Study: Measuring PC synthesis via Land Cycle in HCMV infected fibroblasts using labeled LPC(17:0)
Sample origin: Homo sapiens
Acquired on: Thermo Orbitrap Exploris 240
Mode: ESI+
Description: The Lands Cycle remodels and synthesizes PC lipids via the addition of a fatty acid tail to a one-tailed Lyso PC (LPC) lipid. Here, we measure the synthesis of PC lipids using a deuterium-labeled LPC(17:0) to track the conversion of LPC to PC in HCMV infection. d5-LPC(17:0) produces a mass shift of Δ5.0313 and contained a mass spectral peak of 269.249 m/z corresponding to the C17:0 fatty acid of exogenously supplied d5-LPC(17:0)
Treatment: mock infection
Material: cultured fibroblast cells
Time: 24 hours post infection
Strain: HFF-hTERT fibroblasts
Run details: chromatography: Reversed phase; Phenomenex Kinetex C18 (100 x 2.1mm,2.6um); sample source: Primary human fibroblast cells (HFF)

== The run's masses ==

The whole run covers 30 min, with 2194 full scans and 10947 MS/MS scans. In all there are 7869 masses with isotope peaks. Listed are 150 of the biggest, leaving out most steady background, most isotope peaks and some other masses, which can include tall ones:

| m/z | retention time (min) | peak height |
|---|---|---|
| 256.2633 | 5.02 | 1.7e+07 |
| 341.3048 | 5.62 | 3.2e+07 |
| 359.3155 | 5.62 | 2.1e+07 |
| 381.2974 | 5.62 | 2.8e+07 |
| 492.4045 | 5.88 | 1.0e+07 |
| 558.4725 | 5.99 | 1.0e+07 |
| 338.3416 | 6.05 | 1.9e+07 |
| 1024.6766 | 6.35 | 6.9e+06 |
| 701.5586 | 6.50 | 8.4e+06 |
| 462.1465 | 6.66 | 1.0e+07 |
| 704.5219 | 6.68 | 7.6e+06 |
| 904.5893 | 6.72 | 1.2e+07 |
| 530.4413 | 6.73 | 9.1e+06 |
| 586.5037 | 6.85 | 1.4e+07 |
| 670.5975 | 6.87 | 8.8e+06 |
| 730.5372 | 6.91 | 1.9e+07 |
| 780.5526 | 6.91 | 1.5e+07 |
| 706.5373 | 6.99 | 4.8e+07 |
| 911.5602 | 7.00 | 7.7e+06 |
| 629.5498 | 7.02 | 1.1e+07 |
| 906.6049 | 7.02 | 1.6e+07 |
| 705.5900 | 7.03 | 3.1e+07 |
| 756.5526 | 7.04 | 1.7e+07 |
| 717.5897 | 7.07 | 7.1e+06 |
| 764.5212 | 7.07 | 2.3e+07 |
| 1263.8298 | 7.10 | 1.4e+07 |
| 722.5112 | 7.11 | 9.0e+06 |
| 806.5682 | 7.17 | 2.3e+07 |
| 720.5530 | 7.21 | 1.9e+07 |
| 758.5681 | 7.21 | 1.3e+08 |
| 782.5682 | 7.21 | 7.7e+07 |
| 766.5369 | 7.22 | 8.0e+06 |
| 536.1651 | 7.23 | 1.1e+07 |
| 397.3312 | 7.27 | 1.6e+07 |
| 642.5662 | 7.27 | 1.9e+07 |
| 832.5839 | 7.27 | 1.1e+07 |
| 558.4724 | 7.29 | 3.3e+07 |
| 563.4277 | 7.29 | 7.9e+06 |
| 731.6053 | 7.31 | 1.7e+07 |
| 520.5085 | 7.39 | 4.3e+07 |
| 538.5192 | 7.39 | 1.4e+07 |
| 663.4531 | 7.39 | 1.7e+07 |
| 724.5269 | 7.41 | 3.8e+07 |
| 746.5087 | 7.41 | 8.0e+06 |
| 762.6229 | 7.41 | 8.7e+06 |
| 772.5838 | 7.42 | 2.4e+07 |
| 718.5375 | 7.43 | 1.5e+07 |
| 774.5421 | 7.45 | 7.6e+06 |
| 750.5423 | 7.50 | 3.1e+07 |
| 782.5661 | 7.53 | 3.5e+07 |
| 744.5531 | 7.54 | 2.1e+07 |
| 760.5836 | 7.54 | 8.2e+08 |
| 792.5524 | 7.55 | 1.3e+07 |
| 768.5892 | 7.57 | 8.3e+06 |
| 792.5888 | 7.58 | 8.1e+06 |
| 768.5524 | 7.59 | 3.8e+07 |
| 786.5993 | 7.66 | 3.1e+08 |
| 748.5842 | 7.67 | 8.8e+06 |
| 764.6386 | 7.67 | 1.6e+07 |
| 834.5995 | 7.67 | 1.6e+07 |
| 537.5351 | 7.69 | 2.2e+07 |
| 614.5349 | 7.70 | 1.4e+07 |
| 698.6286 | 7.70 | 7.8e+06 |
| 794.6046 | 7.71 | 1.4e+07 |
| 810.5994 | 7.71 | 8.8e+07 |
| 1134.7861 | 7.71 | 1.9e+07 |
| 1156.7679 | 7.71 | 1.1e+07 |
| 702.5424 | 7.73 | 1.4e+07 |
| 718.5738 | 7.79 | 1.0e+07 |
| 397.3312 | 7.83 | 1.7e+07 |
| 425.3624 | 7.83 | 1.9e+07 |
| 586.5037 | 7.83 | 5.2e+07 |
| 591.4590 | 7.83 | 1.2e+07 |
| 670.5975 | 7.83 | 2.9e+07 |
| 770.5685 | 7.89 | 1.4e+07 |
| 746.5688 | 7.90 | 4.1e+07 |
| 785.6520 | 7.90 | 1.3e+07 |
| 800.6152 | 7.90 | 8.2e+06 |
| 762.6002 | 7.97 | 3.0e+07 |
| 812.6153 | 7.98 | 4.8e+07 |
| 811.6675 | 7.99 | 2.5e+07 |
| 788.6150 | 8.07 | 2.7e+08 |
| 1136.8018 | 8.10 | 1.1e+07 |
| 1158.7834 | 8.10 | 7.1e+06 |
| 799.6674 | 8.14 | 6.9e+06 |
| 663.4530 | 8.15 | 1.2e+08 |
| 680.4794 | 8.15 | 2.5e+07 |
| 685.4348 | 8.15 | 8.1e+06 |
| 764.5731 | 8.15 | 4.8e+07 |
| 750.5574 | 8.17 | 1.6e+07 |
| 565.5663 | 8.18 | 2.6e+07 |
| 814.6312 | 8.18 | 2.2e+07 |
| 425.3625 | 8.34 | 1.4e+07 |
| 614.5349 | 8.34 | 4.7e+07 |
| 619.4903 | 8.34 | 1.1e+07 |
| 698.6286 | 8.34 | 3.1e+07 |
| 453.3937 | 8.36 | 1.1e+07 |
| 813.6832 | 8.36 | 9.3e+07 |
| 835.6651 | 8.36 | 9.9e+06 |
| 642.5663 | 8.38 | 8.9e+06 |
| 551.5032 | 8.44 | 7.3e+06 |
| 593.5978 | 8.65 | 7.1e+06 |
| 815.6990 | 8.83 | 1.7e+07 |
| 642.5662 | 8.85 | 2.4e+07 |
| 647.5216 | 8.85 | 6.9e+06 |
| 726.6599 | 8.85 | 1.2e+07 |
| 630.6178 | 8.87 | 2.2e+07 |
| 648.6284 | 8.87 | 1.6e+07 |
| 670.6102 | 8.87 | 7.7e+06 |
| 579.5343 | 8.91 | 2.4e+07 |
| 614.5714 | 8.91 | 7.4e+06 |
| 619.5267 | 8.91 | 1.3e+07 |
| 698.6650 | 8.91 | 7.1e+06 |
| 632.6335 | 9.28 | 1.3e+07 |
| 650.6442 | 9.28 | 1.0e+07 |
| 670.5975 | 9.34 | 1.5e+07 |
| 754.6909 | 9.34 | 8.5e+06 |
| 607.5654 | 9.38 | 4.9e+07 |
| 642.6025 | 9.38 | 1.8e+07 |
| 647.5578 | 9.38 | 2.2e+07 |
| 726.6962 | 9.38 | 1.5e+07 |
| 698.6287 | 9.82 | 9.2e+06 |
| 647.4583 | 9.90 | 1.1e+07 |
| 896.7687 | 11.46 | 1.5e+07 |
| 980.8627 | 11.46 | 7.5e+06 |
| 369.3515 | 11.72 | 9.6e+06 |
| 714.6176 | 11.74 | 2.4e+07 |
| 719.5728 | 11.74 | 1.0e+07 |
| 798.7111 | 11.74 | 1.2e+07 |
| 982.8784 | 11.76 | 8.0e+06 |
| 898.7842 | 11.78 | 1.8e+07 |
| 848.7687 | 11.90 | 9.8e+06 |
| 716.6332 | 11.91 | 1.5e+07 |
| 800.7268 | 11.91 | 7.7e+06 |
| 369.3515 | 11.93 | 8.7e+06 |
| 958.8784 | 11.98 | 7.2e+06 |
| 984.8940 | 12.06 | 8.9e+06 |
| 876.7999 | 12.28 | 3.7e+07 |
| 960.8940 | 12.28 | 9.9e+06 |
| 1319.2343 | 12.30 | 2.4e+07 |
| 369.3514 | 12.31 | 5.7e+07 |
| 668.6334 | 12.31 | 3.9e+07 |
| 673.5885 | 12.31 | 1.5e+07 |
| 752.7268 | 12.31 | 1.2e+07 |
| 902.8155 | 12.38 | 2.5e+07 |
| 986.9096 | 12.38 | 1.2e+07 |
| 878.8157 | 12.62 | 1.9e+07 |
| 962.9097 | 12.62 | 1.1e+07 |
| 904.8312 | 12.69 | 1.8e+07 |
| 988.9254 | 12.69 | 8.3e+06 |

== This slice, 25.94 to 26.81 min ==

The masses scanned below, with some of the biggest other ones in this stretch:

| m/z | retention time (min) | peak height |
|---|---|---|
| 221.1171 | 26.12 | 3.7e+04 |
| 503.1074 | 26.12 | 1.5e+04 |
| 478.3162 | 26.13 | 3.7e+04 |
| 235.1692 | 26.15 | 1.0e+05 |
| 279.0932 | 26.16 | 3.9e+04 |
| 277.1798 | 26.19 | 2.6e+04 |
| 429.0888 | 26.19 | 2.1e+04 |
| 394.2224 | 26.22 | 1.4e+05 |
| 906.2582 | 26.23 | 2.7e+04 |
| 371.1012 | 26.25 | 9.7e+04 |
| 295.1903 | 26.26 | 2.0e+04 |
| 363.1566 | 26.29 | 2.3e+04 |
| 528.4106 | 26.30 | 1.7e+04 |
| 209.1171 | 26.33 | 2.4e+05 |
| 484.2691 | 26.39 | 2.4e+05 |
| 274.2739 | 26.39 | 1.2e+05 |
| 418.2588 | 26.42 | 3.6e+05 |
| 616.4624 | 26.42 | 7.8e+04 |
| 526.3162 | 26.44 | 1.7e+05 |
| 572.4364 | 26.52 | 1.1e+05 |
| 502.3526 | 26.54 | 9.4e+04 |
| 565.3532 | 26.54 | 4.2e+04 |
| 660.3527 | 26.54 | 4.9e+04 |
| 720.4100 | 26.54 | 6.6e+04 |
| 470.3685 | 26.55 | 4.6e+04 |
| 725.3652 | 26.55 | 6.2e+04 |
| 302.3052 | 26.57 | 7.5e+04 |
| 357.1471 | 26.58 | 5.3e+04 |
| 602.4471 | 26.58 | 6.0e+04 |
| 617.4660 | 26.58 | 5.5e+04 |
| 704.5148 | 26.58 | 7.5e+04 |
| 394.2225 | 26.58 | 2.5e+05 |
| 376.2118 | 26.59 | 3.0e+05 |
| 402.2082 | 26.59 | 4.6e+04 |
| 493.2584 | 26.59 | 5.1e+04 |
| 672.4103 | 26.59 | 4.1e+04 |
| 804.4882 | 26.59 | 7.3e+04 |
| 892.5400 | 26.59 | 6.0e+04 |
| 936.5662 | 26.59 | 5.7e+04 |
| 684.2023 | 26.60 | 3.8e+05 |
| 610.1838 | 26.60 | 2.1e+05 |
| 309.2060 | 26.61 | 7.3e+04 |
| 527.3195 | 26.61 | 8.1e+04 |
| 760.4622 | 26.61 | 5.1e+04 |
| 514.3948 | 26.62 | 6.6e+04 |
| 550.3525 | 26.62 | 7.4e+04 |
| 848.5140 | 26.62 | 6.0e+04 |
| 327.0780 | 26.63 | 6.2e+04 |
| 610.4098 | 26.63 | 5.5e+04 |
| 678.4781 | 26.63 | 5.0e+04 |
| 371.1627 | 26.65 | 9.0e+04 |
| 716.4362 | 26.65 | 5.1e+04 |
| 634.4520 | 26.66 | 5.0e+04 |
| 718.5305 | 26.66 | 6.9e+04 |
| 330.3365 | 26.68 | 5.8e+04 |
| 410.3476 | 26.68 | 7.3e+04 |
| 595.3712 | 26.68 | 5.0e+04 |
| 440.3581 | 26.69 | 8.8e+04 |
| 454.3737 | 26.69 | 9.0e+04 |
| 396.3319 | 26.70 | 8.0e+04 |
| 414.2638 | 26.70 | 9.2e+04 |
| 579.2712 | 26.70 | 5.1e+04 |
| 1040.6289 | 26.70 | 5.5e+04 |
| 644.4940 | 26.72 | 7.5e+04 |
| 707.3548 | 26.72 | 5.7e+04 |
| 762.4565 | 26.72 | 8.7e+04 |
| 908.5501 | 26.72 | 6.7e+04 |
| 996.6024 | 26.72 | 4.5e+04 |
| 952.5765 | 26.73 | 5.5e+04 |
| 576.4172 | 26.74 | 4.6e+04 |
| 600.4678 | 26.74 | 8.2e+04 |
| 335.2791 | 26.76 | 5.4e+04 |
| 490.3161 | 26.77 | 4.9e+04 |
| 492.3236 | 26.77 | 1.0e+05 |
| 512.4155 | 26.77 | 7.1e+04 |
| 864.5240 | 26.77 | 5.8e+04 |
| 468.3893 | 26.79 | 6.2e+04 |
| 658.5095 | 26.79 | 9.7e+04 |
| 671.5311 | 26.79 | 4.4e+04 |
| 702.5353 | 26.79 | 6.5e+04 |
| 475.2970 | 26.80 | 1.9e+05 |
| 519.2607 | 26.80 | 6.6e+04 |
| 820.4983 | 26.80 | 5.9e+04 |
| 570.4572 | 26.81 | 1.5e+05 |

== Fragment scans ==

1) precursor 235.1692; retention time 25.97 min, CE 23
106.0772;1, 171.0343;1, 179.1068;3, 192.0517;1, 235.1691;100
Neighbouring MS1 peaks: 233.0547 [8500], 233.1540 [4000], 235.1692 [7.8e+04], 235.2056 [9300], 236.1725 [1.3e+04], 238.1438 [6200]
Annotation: Ion formula C15H23O2+; adduct and structure open.

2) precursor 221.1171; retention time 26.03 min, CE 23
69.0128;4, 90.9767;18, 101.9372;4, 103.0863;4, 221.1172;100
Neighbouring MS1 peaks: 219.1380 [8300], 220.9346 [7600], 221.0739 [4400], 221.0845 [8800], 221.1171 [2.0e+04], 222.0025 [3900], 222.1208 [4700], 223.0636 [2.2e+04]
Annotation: Ion formula C13H17O3+; adduct and structure open. Possibly formed in the source. The spectrum may be mixed.

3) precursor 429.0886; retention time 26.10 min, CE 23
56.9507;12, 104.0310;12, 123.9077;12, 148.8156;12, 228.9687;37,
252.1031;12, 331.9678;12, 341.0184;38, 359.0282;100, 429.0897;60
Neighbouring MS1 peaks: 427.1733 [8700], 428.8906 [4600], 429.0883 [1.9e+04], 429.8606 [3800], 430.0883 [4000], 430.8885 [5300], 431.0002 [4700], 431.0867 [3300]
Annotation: Likely siloxane background ion.

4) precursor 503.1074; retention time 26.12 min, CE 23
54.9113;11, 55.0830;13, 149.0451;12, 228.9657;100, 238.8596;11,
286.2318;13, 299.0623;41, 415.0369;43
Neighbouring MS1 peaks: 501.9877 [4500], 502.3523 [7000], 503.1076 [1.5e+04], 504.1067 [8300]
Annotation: Likely siloxane background ion.

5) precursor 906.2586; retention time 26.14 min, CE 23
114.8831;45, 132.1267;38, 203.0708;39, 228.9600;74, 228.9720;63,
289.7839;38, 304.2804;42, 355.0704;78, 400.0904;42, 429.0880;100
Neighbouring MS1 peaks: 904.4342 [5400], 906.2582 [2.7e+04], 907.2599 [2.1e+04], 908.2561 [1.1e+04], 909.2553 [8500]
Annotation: Likely siloxane background ion. A better scan would help confirm this.

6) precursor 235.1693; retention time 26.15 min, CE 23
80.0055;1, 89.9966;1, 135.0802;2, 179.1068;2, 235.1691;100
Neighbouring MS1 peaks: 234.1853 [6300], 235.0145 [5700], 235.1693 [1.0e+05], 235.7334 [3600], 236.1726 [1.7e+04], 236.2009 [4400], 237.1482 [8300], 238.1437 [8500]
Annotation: Ion formula C15H23O2+; adduct and structure open.

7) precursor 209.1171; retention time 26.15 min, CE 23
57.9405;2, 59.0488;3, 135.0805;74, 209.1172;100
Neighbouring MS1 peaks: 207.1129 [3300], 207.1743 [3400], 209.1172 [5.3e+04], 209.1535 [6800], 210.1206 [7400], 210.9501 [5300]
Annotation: Ion formula C12H17O3+; adduct and structure open.

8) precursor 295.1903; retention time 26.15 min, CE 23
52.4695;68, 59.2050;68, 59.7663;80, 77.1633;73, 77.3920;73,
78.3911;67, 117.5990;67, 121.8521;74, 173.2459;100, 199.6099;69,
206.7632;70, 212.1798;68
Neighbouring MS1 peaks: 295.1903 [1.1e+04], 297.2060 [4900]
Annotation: Ion formula probably C17H27O4+. This ion alone may not settle the call. Some main peaks are unassigned, so the spectrum may be mixed.

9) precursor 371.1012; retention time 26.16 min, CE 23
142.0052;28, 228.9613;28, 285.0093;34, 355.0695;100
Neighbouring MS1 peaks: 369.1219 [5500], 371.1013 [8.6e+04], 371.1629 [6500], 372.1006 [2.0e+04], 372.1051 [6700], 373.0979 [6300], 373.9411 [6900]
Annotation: Likely siloxane background ion. A better scan would help confirm this.

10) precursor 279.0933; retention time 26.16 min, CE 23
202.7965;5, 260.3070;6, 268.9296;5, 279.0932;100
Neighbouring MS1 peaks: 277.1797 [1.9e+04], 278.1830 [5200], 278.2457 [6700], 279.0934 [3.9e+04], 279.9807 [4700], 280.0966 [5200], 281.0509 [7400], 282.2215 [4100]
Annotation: Ion formula probably C18H16OP+. A better scan would help confirm this.

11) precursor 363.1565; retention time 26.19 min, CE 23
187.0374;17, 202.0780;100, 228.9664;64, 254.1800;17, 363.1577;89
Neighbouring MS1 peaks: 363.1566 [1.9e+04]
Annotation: Ion formula probably C21H24NaO4+. This ion alone may not settle the call. Some main peaks are unassigned, so the spectrum may be mixed.

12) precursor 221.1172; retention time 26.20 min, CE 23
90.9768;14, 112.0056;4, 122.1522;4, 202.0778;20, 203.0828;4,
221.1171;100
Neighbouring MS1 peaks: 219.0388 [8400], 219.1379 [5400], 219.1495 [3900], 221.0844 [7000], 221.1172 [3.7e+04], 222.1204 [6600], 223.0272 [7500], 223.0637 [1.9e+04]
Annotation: Ion formula C13H17O3+; adduct and structure open. A better scan would help confirm this.

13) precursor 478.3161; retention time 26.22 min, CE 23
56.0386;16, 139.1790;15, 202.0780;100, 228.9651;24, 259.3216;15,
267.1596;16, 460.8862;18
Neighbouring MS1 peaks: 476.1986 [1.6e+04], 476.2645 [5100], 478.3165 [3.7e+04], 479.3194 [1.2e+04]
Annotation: Formula candidates: C27H44NO6+ 0.26.

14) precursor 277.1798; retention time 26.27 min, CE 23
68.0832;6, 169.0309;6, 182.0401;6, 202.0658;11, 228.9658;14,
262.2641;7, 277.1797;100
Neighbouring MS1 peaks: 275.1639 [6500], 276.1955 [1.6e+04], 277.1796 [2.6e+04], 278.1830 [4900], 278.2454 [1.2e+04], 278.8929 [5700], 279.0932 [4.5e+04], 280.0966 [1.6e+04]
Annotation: Ion formula C17H25O3+; adduct and structure open. A better scan would help confirm this.

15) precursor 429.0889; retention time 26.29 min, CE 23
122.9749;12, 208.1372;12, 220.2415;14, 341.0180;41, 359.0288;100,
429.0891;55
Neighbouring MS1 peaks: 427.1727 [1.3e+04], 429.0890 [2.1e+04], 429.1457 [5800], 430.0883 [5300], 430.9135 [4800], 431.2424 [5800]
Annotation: Likely siloxane background ion. A better scan would help confirm this.

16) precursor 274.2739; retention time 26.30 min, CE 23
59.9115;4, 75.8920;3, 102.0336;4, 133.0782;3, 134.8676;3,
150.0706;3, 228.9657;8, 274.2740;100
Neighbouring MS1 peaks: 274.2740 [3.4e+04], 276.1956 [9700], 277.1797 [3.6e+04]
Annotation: Ion formula probably C16H36NO2+.

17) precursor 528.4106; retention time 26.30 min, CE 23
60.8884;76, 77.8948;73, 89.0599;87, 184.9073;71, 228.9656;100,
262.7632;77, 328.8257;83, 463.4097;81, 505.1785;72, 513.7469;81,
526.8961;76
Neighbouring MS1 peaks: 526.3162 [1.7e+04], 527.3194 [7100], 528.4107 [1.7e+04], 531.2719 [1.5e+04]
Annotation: Ion formula C26H58NO9+; adduct and structure open. A better scan would help confirm this. Some main peaks are unassigned, so the spectrum may be mixed.

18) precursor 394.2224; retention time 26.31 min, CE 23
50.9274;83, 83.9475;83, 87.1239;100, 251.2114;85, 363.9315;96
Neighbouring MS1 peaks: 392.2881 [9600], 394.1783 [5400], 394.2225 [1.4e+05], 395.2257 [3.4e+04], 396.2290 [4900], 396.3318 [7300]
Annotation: Ion formula probably C21H32NO6+. This ion alone may not settle the call. Some main peaks are unassigned, so the spectrum may be mixed.

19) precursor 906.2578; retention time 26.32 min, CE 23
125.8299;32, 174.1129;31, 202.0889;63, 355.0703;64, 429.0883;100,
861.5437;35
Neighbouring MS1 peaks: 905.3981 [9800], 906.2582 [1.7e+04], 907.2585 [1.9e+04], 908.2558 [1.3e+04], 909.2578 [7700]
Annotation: Likely siloxane background ion. A better scan would help confirm this.

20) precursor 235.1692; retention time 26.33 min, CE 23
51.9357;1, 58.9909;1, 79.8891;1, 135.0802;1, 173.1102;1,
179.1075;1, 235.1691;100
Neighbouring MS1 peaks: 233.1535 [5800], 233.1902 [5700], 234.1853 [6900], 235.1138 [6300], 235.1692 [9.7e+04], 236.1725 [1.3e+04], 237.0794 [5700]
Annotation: Losses from the precursor: C4H8 to 179.1075. Ion formula probably C15H23O2+.

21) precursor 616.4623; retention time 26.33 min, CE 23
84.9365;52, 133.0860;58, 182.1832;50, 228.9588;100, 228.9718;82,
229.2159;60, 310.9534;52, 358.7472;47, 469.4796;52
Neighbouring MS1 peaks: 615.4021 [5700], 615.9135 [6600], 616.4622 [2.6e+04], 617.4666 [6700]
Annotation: Ion formula probably C30H66NO11+. Some main peaks are unassigned, so the spectrum may be mixed.

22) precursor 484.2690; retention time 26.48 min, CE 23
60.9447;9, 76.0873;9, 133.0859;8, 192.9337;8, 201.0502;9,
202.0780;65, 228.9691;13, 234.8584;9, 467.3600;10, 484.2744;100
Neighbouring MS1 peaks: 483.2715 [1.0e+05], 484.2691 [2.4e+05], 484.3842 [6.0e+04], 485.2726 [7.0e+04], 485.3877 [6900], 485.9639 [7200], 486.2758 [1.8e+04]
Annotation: Unassigned.

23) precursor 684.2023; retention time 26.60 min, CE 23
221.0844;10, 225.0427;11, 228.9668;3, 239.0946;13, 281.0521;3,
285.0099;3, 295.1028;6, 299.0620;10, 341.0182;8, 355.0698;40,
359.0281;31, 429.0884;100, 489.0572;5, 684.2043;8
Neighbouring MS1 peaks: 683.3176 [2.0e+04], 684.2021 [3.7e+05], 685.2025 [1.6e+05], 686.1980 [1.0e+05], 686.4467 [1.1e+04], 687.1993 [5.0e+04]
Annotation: Likely siloxane background ion.

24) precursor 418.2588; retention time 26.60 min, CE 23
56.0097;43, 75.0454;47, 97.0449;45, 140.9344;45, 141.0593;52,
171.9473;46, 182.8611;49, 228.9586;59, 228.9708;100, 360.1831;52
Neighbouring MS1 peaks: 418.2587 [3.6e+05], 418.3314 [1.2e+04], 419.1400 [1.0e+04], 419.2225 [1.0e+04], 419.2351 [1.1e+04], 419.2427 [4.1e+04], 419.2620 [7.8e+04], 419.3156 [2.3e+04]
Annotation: Ion formula probably C24H36NO5+. This ion alone may not settle the call. Some main peaks are unassigned, so the spectrum may be mixed.

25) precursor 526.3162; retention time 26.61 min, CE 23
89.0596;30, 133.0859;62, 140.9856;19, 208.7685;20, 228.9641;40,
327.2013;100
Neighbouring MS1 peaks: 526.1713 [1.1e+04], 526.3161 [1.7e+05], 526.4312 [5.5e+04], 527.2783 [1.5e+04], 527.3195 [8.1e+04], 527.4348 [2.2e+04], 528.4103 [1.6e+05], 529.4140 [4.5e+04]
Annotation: No confident match or formula.

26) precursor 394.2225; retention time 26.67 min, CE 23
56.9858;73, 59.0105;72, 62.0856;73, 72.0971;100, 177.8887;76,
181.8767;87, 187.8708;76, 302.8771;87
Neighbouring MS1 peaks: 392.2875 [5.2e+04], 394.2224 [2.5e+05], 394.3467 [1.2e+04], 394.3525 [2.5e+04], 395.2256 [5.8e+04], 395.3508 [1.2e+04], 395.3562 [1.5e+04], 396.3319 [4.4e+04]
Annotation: Ion formula probably C21H32NO6+. This ion alone may not settle the call. Some main peaks are unassigned, so the spectrum may be mixed.

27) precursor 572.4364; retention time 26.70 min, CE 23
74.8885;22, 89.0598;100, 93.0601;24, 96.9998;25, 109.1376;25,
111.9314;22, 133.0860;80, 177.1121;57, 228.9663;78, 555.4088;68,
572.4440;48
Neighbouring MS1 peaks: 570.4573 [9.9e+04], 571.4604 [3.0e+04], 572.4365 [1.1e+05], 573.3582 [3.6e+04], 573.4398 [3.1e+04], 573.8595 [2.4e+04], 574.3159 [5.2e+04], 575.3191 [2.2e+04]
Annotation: Ion formula probably C28H62NO10+.

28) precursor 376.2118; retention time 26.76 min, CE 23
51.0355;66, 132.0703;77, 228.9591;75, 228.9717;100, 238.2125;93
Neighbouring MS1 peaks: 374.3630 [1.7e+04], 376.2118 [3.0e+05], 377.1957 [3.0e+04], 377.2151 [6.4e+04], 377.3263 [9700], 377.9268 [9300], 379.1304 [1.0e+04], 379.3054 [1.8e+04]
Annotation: Ion formula probably C21H30NO5+. This ion alone may not settle the call. Some main peaks are unassigned, so the spectrum may be mixed.

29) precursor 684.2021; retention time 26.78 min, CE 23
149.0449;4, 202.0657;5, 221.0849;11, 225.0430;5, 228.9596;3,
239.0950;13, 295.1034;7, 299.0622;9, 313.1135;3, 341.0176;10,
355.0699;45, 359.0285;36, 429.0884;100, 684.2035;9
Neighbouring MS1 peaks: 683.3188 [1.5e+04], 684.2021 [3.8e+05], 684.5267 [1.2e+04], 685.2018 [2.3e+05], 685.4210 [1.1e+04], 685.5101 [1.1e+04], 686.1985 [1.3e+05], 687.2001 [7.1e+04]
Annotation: Likely siloxane background ion.

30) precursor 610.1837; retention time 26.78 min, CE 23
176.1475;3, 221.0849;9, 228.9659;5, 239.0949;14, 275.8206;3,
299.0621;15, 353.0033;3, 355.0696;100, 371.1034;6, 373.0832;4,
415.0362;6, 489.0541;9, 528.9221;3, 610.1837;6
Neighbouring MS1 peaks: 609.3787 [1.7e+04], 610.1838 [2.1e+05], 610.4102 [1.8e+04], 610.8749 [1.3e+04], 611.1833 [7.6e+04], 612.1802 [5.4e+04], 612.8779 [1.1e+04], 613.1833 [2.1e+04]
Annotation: Likely siloxane background ion.

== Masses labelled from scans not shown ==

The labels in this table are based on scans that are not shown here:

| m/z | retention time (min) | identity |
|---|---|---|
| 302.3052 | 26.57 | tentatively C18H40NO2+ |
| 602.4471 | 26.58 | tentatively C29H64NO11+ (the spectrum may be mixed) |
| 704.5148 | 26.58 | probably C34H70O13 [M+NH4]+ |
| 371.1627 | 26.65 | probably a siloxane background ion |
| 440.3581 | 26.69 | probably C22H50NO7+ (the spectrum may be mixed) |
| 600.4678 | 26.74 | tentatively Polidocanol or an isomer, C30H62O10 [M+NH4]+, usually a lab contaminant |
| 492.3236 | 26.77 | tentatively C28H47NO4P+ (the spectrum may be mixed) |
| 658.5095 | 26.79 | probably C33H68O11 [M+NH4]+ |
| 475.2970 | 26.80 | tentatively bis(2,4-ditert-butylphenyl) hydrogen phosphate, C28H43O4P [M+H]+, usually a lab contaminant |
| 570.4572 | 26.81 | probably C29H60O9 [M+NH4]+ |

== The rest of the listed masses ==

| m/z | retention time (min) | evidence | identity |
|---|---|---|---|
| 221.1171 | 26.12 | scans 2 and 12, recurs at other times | probably C13H17O3+ (the spectrum may be mixed) (perhaps background, or a peak's tail) |
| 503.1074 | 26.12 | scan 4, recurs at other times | probably a siloxane background ion (perhaps background, or a peak's tail) |
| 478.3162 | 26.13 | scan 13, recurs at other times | unknown (perhaps background, or a peak's tail) |
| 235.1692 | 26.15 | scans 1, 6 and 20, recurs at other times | C15H23O2+ (perhaps background, or a peak's tail) |
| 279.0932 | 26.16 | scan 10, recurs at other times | tentatively C18H16OP+ (perhaps background, or a peak's tail) |
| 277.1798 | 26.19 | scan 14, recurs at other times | probably C17H25O3+ (perhaps background, or a peak's tail) |
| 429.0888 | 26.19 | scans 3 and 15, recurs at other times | probably a siloxane background ion (perhaps background, or a peak's tail) |
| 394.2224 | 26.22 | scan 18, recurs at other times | tentatively C21H32NO6+ (the spectrum may be mixed) (perhaps background, or a peak's tail) |
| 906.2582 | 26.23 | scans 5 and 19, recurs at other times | probably a siloxane background ion (perhaps background, or a peak's tail) |
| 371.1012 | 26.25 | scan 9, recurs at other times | probably a siloxane background ion (perhaps background, or a peak's tail) |
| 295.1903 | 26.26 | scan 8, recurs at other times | tentatively C17H27O4+ (the spectrum may be mixed) (perhaps background, or a peak's tail) |
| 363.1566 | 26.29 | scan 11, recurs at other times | tentatively C21H24NaO4+ (the spectrum may be mixed) (perhaps background, or a peak's tail) |
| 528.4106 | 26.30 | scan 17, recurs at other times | probably C26H58NO9+ (the spectrum may be mixed) (perhaps background, or a peak's tail) |
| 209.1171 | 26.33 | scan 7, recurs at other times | C12H17O3+ (perhaps background, or a peak's tail) |
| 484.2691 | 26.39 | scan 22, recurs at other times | unknown (perhaps background, or a peak's tail) |
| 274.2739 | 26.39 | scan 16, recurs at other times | tentatively C16H36NO2+ (perhaps background, or a peak's tail) |
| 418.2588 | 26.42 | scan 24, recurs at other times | tentatively C24H36NO5+ (the spectrum may be mixed) (perhaps background, or a peak's tail) |
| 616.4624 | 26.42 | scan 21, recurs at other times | tentatively C30H66NO11+ (the spectrum may be mixed) (perhaps background, or a peak's tail) |
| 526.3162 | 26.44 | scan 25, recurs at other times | unknown (perhaps background, or a peak's tail) |
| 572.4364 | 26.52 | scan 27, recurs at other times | tentatively C28H62NO10+ (perhaps background, or a peak's tail) |
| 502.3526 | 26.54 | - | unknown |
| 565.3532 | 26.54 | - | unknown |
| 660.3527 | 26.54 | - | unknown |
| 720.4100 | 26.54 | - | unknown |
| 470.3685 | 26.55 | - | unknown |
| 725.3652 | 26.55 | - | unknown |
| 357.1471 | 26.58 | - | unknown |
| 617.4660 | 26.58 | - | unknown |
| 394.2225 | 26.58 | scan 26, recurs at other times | tentatively C21H32NO6+ (the spectrum may be mixed) (perhaps background, or a peak's tail) |
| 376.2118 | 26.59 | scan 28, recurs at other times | tentatively C21H30NO5+ (the spectrum may be mixed) (perhaps background, or a peak's tail) |
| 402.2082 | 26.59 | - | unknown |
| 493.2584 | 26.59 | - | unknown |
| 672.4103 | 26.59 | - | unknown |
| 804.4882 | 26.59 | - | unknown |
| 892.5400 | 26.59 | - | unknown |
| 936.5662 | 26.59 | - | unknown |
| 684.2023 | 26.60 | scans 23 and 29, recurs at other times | probably a siloxane background ion (perhaps background, or a peak's tail) |
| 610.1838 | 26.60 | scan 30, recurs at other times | probably a siloxane background ion (perhaps background, or a peak's tail) |
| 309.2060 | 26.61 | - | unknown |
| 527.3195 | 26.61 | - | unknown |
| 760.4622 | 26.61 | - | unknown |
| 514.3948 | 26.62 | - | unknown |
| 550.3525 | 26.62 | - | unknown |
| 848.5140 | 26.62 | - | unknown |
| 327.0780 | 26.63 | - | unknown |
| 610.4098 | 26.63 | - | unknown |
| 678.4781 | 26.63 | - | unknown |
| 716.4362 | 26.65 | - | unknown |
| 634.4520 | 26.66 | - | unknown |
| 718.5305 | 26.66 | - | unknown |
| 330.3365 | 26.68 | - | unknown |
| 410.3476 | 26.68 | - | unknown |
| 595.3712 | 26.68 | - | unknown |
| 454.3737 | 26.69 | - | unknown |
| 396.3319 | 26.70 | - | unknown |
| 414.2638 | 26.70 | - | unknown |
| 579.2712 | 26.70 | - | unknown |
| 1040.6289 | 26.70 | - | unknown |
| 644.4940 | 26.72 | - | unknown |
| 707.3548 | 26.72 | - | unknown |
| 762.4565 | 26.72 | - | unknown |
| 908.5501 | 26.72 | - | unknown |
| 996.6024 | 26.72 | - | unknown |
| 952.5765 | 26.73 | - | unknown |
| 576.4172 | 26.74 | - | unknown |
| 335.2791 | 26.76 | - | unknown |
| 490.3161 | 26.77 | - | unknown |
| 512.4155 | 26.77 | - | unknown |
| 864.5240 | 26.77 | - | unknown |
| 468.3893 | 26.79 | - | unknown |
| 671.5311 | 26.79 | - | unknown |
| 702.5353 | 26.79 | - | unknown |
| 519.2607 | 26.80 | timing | probably [M+2Na-H]+ of the molecule that gives 475.2970 (C28H43O4P), usually a lab contaminant |
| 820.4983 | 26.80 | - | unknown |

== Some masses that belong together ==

- At 26.80 min, 2 masses probably come from one molecule, tentatively bis(2,4-ditert-butylphenyl) hydrogen phosphate (C28H43O4P), usually a lab contaminant: 475.2970 [M+H]+ and 519.2607 [M+2Na-H]+.